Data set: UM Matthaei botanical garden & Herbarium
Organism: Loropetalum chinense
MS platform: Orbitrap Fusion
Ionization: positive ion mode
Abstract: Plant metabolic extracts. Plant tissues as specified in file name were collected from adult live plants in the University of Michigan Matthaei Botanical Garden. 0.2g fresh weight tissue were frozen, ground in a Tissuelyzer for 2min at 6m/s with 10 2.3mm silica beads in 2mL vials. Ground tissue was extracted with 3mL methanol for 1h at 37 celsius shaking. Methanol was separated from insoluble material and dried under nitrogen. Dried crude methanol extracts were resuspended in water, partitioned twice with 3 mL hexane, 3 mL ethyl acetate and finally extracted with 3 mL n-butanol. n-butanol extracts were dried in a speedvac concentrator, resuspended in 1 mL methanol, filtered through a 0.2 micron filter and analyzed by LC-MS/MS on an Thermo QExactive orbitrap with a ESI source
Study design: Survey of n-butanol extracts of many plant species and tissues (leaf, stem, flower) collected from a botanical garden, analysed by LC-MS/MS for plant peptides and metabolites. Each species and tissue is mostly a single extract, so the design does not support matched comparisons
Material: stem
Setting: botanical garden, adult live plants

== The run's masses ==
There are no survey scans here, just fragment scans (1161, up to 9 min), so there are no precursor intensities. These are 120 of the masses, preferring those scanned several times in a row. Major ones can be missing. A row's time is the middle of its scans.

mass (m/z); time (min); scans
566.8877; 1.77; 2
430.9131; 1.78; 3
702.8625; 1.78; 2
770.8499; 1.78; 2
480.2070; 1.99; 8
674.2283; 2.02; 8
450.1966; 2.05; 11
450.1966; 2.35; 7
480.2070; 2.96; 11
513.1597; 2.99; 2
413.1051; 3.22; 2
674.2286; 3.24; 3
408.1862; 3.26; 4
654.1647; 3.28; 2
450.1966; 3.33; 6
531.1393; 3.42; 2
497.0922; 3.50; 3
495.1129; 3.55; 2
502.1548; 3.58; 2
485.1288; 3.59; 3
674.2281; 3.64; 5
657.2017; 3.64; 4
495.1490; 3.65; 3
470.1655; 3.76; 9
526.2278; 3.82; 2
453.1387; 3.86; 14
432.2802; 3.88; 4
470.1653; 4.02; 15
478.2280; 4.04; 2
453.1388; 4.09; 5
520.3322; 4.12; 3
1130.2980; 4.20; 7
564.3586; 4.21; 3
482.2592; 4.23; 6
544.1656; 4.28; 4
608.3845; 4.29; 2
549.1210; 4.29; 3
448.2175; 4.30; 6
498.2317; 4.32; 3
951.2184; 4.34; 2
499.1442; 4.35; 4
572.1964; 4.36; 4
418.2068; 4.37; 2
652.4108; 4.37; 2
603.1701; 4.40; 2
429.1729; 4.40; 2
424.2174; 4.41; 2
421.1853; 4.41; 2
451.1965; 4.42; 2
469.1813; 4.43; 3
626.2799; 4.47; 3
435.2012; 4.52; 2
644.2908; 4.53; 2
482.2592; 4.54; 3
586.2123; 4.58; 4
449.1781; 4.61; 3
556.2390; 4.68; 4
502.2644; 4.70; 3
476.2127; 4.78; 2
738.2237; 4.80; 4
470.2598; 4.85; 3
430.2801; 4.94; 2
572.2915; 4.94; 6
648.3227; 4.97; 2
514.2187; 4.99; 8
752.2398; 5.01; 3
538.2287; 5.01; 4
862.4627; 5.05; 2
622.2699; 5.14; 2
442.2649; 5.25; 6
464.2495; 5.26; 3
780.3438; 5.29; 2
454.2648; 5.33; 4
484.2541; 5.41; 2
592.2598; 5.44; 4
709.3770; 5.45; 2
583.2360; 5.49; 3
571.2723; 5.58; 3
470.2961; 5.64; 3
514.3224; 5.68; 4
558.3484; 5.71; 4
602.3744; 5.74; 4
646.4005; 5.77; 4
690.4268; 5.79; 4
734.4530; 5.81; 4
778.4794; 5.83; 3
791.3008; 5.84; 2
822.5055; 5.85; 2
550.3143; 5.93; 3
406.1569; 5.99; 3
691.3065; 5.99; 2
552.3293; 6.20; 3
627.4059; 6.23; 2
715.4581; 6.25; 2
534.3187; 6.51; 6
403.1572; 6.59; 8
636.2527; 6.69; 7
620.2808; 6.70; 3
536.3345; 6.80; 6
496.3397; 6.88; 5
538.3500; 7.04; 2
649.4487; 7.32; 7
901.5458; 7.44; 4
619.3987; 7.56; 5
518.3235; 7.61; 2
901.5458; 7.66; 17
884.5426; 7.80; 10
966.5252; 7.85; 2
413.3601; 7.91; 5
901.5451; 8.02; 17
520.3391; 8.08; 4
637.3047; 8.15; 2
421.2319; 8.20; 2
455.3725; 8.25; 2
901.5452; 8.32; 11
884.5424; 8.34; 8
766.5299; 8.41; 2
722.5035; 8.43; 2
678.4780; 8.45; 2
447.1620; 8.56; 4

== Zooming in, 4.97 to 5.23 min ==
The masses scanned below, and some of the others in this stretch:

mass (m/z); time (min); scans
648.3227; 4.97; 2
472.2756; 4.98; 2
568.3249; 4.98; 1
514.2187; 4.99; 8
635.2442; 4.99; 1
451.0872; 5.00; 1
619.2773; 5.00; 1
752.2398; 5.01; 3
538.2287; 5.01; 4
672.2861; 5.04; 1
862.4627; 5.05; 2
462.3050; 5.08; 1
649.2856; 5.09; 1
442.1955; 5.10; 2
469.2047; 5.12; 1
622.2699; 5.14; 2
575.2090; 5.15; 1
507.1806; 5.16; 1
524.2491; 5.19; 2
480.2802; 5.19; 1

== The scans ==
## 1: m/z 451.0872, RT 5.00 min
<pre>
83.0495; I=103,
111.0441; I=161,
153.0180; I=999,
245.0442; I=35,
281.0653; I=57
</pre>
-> The ion is C20H19O12+. (p = 1.00).
Peak assignments:
- 83.0495: C5H7O+
- 111.0441: C6H7O2+
- 153.0180: C7H5O4+
- 281.0653: C13H13O7+

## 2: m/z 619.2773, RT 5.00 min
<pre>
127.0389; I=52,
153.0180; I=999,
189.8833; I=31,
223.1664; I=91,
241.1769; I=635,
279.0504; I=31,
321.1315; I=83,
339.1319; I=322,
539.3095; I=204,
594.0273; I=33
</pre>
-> Best ion formula, uncertain: C33H39N4O8+. This scan alone may not settle the call. (p = 0.55).
Peak assignments:
- 127.0389: C6H7O3+
- 153.0180: C7H5O4+
- 339.1319: C16H21NO7+•

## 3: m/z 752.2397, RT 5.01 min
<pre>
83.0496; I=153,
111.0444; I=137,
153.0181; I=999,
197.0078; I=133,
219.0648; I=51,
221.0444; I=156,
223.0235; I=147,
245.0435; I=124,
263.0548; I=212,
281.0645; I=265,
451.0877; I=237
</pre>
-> Fragments with one fitting formula: 111.0444 C6H7O2+, 83.0496 C5H7O+.

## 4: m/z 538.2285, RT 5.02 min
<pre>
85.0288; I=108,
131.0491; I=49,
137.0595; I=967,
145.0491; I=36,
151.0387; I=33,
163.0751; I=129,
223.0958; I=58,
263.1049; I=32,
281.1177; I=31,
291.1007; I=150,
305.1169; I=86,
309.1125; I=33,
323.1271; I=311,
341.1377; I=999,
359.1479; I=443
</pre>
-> Tentatively Matairesinoside, COc1cc(CC2COC(=O)C2Cc2ccc(OC3OC(CO)C(O)C(O)C3O)c(OC)c2)ccc1O or a related isomer (C26H32O11, [M+NH4]+). (p = 0.53). Likely class: Lignan glycosides.
Peak assignments:
- 85.0288: C4H5O2+
- 131.0491: C9H7O+
- 137.0595: C8H9O2+
- 163.0751: C10H11O2+
- 223.0958: C12H15O4+
- 291.1007: C19H15O3+
- 341.1377: C20H21O5+
- 359.1479: C20H23O6+

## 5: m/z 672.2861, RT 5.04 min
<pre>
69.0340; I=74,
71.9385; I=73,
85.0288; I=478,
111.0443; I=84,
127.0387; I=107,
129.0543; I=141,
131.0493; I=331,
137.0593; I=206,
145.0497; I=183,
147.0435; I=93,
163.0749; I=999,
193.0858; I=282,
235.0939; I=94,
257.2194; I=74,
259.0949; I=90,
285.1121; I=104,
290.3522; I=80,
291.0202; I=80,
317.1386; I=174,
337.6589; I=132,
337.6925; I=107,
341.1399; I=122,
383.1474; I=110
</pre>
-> Likely formula C31H42O15 ([M+NH4]+, ion C31H46NO15+). (p = 0.94).
Peak assignments:
- 69.0340: C4H5O+
- 85.0288: C4H5O2+
- 111.0443: C6H7O2+
- 127.0387: C6H7O3+
- 129.0543: C6H9O3+
- 131.0493: C9H7O+
- 137.0593: C8H9O2+
- 145.0497: C6H9O4+
- 147.0435: C9H7O2+
- 163.0749: C10H11O2+
- 193.0858: C11H13O3+
- 285.1121: C17H17O4+
- 317.1386: C18H21O5+

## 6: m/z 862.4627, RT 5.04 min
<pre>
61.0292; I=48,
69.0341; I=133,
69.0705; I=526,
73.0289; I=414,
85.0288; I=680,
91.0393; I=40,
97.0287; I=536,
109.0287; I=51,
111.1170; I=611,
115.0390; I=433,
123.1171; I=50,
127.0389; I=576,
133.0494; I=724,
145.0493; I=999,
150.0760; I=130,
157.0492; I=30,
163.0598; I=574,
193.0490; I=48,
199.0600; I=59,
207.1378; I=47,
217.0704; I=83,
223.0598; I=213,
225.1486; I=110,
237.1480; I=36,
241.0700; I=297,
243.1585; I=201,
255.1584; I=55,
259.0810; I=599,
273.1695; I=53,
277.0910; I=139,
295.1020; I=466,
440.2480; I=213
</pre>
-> Best ion formula, uncertain: C38H72NO20+. (p = 0.54).
Peak assignments:
- 61.0292: C2H5O2+
- 69.0341: C4H5O+
- 69.0705: C5H9+
- 73.0289: C3H5O2+
- 85.0288: C4H5O2+
- 91.0393: C3H7O3+
- 97.0287: C5H5O2+
- 109.0287: C6H5O2+
- 111.1170: C8H15+
- 115.0390: C5H7O3+
- 123.1171: C9H15+
- 127.0389: C6H7O3+
- 133.0494: C5H9O4+
- 145.0493: C6H9O4+
- 150.0760: C5H12NO4+
- 163.0598: C6H11O5+
- 193.0490: C10H9O4+
- 199.0600: C9H11O5+
- 207.1378: C13H19O2+
- 217.0704: C9H13O6+
- 223.0598: C11H11O5+
- 225.1486: C13H21O3+
- 241.0700: C11H13O6+
- 243.1585: C13H23O4+
- 255.1584: C14H23O4+
- 259.0810: C11H15O7+
- 273.1695: C14H25O5+
- 277.0910: C11H17O8+
- 295.1020: C11H19O9+
- 440.2480: C19H38NO10+

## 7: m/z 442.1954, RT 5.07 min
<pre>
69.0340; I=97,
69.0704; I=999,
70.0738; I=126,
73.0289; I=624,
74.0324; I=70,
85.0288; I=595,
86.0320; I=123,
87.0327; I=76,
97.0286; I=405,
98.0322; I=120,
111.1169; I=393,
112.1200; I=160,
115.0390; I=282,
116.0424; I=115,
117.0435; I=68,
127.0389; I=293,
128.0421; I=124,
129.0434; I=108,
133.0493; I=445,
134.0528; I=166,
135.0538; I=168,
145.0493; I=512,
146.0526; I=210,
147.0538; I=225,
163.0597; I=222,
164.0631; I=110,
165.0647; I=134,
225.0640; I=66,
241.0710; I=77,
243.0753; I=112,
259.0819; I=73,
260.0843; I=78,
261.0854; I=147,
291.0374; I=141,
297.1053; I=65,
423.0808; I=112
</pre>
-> Fragments with one fitting formula: 133.0493 C5H9O4+, 127.0389 C6H7O3+, 115.0390 C5H7O3+, 111.1169 C8H15+, 97.0286 C5H5O2+, 85.0288 C4H5O2+, 73.0289 C3H5O2+, 69.0340 C4H5O+.

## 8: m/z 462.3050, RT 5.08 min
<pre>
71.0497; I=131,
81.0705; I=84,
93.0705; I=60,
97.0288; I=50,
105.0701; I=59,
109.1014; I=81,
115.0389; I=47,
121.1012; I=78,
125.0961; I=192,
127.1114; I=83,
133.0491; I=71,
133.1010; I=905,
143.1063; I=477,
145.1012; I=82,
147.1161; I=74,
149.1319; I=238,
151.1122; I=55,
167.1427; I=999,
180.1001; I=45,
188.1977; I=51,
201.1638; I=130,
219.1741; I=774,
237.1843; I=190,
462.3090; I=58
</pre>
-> Likely formula C23H40O8 ([M+NH4]+, ion C23H44NO8+). (p = 0.80).
Peak assignments:
- 71.0497: C4H7O+
- 81.0705: C6H9+
- 93.0705: C7H9+
- 97.0288: C5H5O2+
- 105.0701: C8H9+
- 109.1014: C8H13+
- 115.0389: C5H7O3+
- 121.1012: C9H13+
- 125.0961: C8H13O+
- 127.1114: C8H15O+
- 133.0491: C5H9O4+
- 133.1010: C10H13+
- 143.1063: C8H15O2+
- 145.1012: C11H13+
- 147.1161: C11H15+
- 149.1319: C11H17+
- 151.1122: C10H15O+
- 167.1427: C11H19O+
- 201.1638: C15H21+
- 219.1741: C15H23O+
- 237.1843: C15H25O2+
- 462.3090: C23H44NO8+ (precursor)

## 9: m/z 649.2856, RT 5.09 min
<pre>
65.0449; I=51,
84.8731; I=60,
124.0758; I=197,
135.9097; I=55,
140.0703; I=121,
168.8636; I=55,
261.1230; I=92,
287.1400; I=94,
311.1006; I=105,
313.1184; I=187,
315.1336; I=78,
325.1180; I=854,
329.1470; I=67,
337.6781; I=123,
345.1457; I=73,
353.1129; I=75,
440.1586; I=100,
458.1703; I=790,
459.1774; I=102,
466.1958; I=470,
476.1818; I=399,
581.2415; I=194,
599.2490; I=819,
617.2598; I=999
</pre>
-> Best ion formula, uncertain: C34H41N4O9+. (p = 0.51).
Peak assignments:
- 124.0758: C7H10NO+
- 140.0703: C7H10NO2+
- 261.1230: C14H17N2O3+
- 287.1400: C16H19N2O3+
- 311.1006: C14H17NO7+•
- 313.1184: C17H17N2O4+
- 315.1336: C17H19N2O4+
- 325.1180: C18H17N2O4+
- 345.1457: C18H21N2O5+
- 353.1129: C19H17N2O5+
- 440.1586: C23H24N2O7+•
- 458.1703: C26H24N3O5+
- 459.1774: C23H27N2O8+
- 466.1958: C25H28N3O6+
- 476.1818: C26H26N3O6+
- 581.2415: C33H33N4O6+
- 599.2490: C33H35N4O7+
- 617.2598: C33H37N4O8+

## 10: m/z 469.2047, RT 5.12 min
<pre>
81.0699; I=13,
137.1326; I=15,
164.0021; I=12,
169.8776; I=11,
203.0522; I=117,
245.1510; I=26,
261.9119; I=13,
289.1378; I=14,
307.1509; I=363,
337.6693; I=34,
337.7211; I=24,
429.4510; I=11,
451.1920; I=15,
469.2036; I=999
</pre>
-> Likely formula C21H34O10 ([M+Na]+, ion C21H34NaO10+). (p = 0.96).
Peak assignments:
- 137.1326: C10H17+
- 203.0522: C6H12NaO6+
- 245.1510: C14H22NaO2+
- 307.1509: C15H24NaO5+
- 469.2036: C21H34NaO10+ (precursor)

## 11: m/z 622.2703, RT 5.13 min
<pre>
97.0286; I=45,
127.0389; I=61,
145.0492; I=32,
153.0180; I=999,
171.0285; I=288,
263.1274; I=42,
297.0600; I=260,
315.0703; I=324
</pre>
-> Likely formula C27H40O15 ([M+NH4]+, ion C27H44NO15+). This scan alone may not settle the call. (p = 0.90).
Peak assignments:
- 97.0286: C5H5O2+
- 127.0389: C6H7O3+
- 153.0180: C7H5O4+
- 171.0285: C7H7O5+
- 263.1274: C15H19O4+
- 297.0600: C13H13O8+
- 315.0703: C13H15O9+

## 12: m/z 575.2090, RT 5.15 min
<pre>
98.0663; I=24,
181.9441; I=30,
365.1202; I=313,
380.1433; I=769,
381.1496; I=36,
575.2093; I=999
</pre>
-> Best ion formula, uncertain: C27H36NaO12+. (p = 0.69).
Peak assignments:
- 365.1202: C16H22NaO8+
- 380.1433: C17H25NaO8+•
- 575.2093: C27H36NaO12+ (precursor)

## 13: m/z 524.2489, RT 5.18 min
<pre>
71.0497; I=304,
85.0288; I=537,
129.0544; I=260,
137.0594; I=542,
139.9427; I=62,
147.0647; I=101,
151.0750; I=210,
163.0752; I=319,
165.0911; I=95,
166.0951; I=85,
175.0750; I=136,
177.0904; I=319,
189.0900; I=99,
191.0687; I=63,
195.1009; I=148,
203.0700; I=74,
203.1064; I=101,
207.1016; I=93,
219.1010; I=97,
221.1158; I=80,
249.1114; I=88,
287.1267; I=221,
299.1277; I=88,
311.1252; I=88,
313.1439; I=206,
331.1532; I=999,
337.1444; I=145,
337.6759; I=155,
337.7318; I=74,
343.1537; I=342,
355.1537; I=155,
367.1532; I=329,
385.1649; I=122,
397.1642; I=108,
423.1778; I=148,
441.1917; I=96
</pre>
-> [M+NH4]+ of C26H34O10. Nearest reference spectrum Icariside E4, COc1cc(C2Oc3c(OC)cc(CCCO)cc3C2CO)ccc1OC1OC(C)C(O)C(O)C1O; the fit is partial, so an isomer is as likely. (2-arylbenzofuran flavonoids).
Peak assignments:
- 71.0497: C4H7O+
- 85.0288: C4H5O2+
- 129.0544: C6H9O3+
- 137.0594: C8H9O2+
- 147.0647: C6H11O4+
- 151.0750: C9H11O2+
- 163.0752: C10H11O2+
- 175.0750: C11H11O2+
- 177.0904: C11H13O2+
- 195.1009: C11H15O3+
- 207.1016: C12H15O3+
- 313.1439: C19H21O4+
- 331.1532: C19H23O5+
- 343.1537: C20H23O5+
- 441.1917: C25H29O7+

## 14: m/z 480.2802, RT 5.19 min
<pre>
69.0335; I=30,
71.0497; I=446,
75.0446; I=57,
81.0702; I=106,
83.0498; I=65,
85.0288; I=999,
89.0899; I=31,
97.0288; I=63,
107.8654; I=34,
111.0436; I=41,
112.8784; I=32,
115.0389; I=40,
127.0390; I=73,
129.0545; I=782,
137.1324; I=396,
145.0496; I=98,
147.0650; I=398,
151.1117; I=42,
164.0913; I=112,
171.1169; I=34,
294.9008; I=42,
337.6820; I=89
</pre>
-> Likely formula C22H38O10 ([M+NH4]+, ion C22H42NO10+). (p = 0.96).
Peak assignments:
- 71.0497: C4H7O+
- 75.0446: C3H7O2+
- 81.0702: C6H9+
- 83.0498: C5H7O+
- 85.0288: C4H5O2+
- 97.0288: C5H5O2+
- 111.0436: C6H7O2+
- 127.0390: C6H7O3+
- 129.0545: C6H9O3+
- 137.1324: C10H17+
- 145.0496: C6H9O4+
- 147.0650: C6H11O4+
- 151.1117: C10H15O+
- 164.0913: C6H14NO4+

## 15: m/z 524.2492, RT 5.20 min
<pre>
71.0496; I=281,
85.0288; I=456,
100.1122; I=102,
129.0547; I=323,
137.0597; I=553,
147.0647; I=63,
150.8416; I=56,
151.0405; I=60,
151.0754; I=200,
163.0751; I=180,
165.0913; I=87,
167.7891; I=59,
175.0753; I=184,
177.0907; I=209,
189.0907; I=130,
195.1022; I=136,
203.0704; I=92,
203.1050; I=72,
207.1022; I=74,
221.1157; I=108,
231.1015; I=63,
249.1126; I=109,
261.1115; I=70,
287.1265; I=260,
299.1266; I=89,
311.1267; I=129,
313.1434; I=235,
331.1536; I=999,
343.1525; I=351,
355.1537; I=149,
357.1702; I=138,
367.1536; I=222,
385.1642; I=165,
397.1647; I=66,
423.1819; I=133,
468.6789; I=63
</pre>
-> The ion is C26H38NO10+. (p = 1.00). Likely class: 2-arylbenzofuran flavonoids.
Peak assignments:
- 71.0496: C4H7O+
- 85.0288: C4H5O2+
- 129.0547: C6H9O3+
- 137.0597: C8H9O2+
- 147.0647: C6H11O4+
- 151.0754: C9H11O2+
- 163.0751: C10H11O2+
- 165.0913: C10H13O2+
- 175.0753: C11H11O2+
- 177.0907: C11H13O2+
- 189.0907: C12H13O2+
- 195.1022: C11H15O3+
- 203.0704: C12H11O3+
- 207.1022: C12H15O3+
- 231.1015: C14H15O3+
- 249.1126: C14H17O4+
- 261.1115: C15H17O4+
- 313.1434: C19H21O4+
- 331.1536: C19H23O5+
- 357.1702: C21H25O5+
- 397.1647: C23H25O6+

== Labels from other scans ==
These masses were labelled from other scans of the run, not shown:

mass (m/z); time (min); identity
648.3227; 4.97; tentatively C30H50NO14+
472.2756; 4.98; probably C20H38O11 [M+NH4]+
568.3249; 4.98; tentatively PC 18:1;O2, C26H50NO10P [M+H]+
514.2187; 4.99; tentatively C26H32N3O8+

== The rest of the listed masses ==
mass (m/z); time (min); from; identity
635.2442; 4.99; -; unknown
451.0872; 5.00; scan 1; C20H19O12+
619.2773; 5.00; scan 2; tentatively C33H39N4O8+
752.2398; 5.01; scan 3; unknown
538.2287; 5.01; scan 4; tentatively Matairesinoside or an isomer, C26H32O11 [M+NH4]+
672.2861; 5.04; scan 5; probably C31H42O15 [M+NH4]+
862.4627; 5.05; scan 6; tentatively C38H72NO20+
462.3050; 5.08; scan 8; probably C23H40O8 [M+NH4]+
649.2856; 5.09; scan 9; tentatively C34H41N4O9+
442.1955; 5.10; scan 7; unknown
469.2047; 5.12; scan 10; probably C21H34O10 [M+Na]+
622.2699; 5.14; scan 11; probably C27H40O15 [M+NH4]+
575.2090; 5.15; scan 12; tentatively C27H36NaO12+
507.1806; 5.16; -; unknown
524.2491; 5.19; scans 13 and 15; tentatively Icariside E4 or an isomer, C26H34O10 [M+NH4]+
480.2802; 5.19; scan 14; probably C22H38O10 [M+NH4]+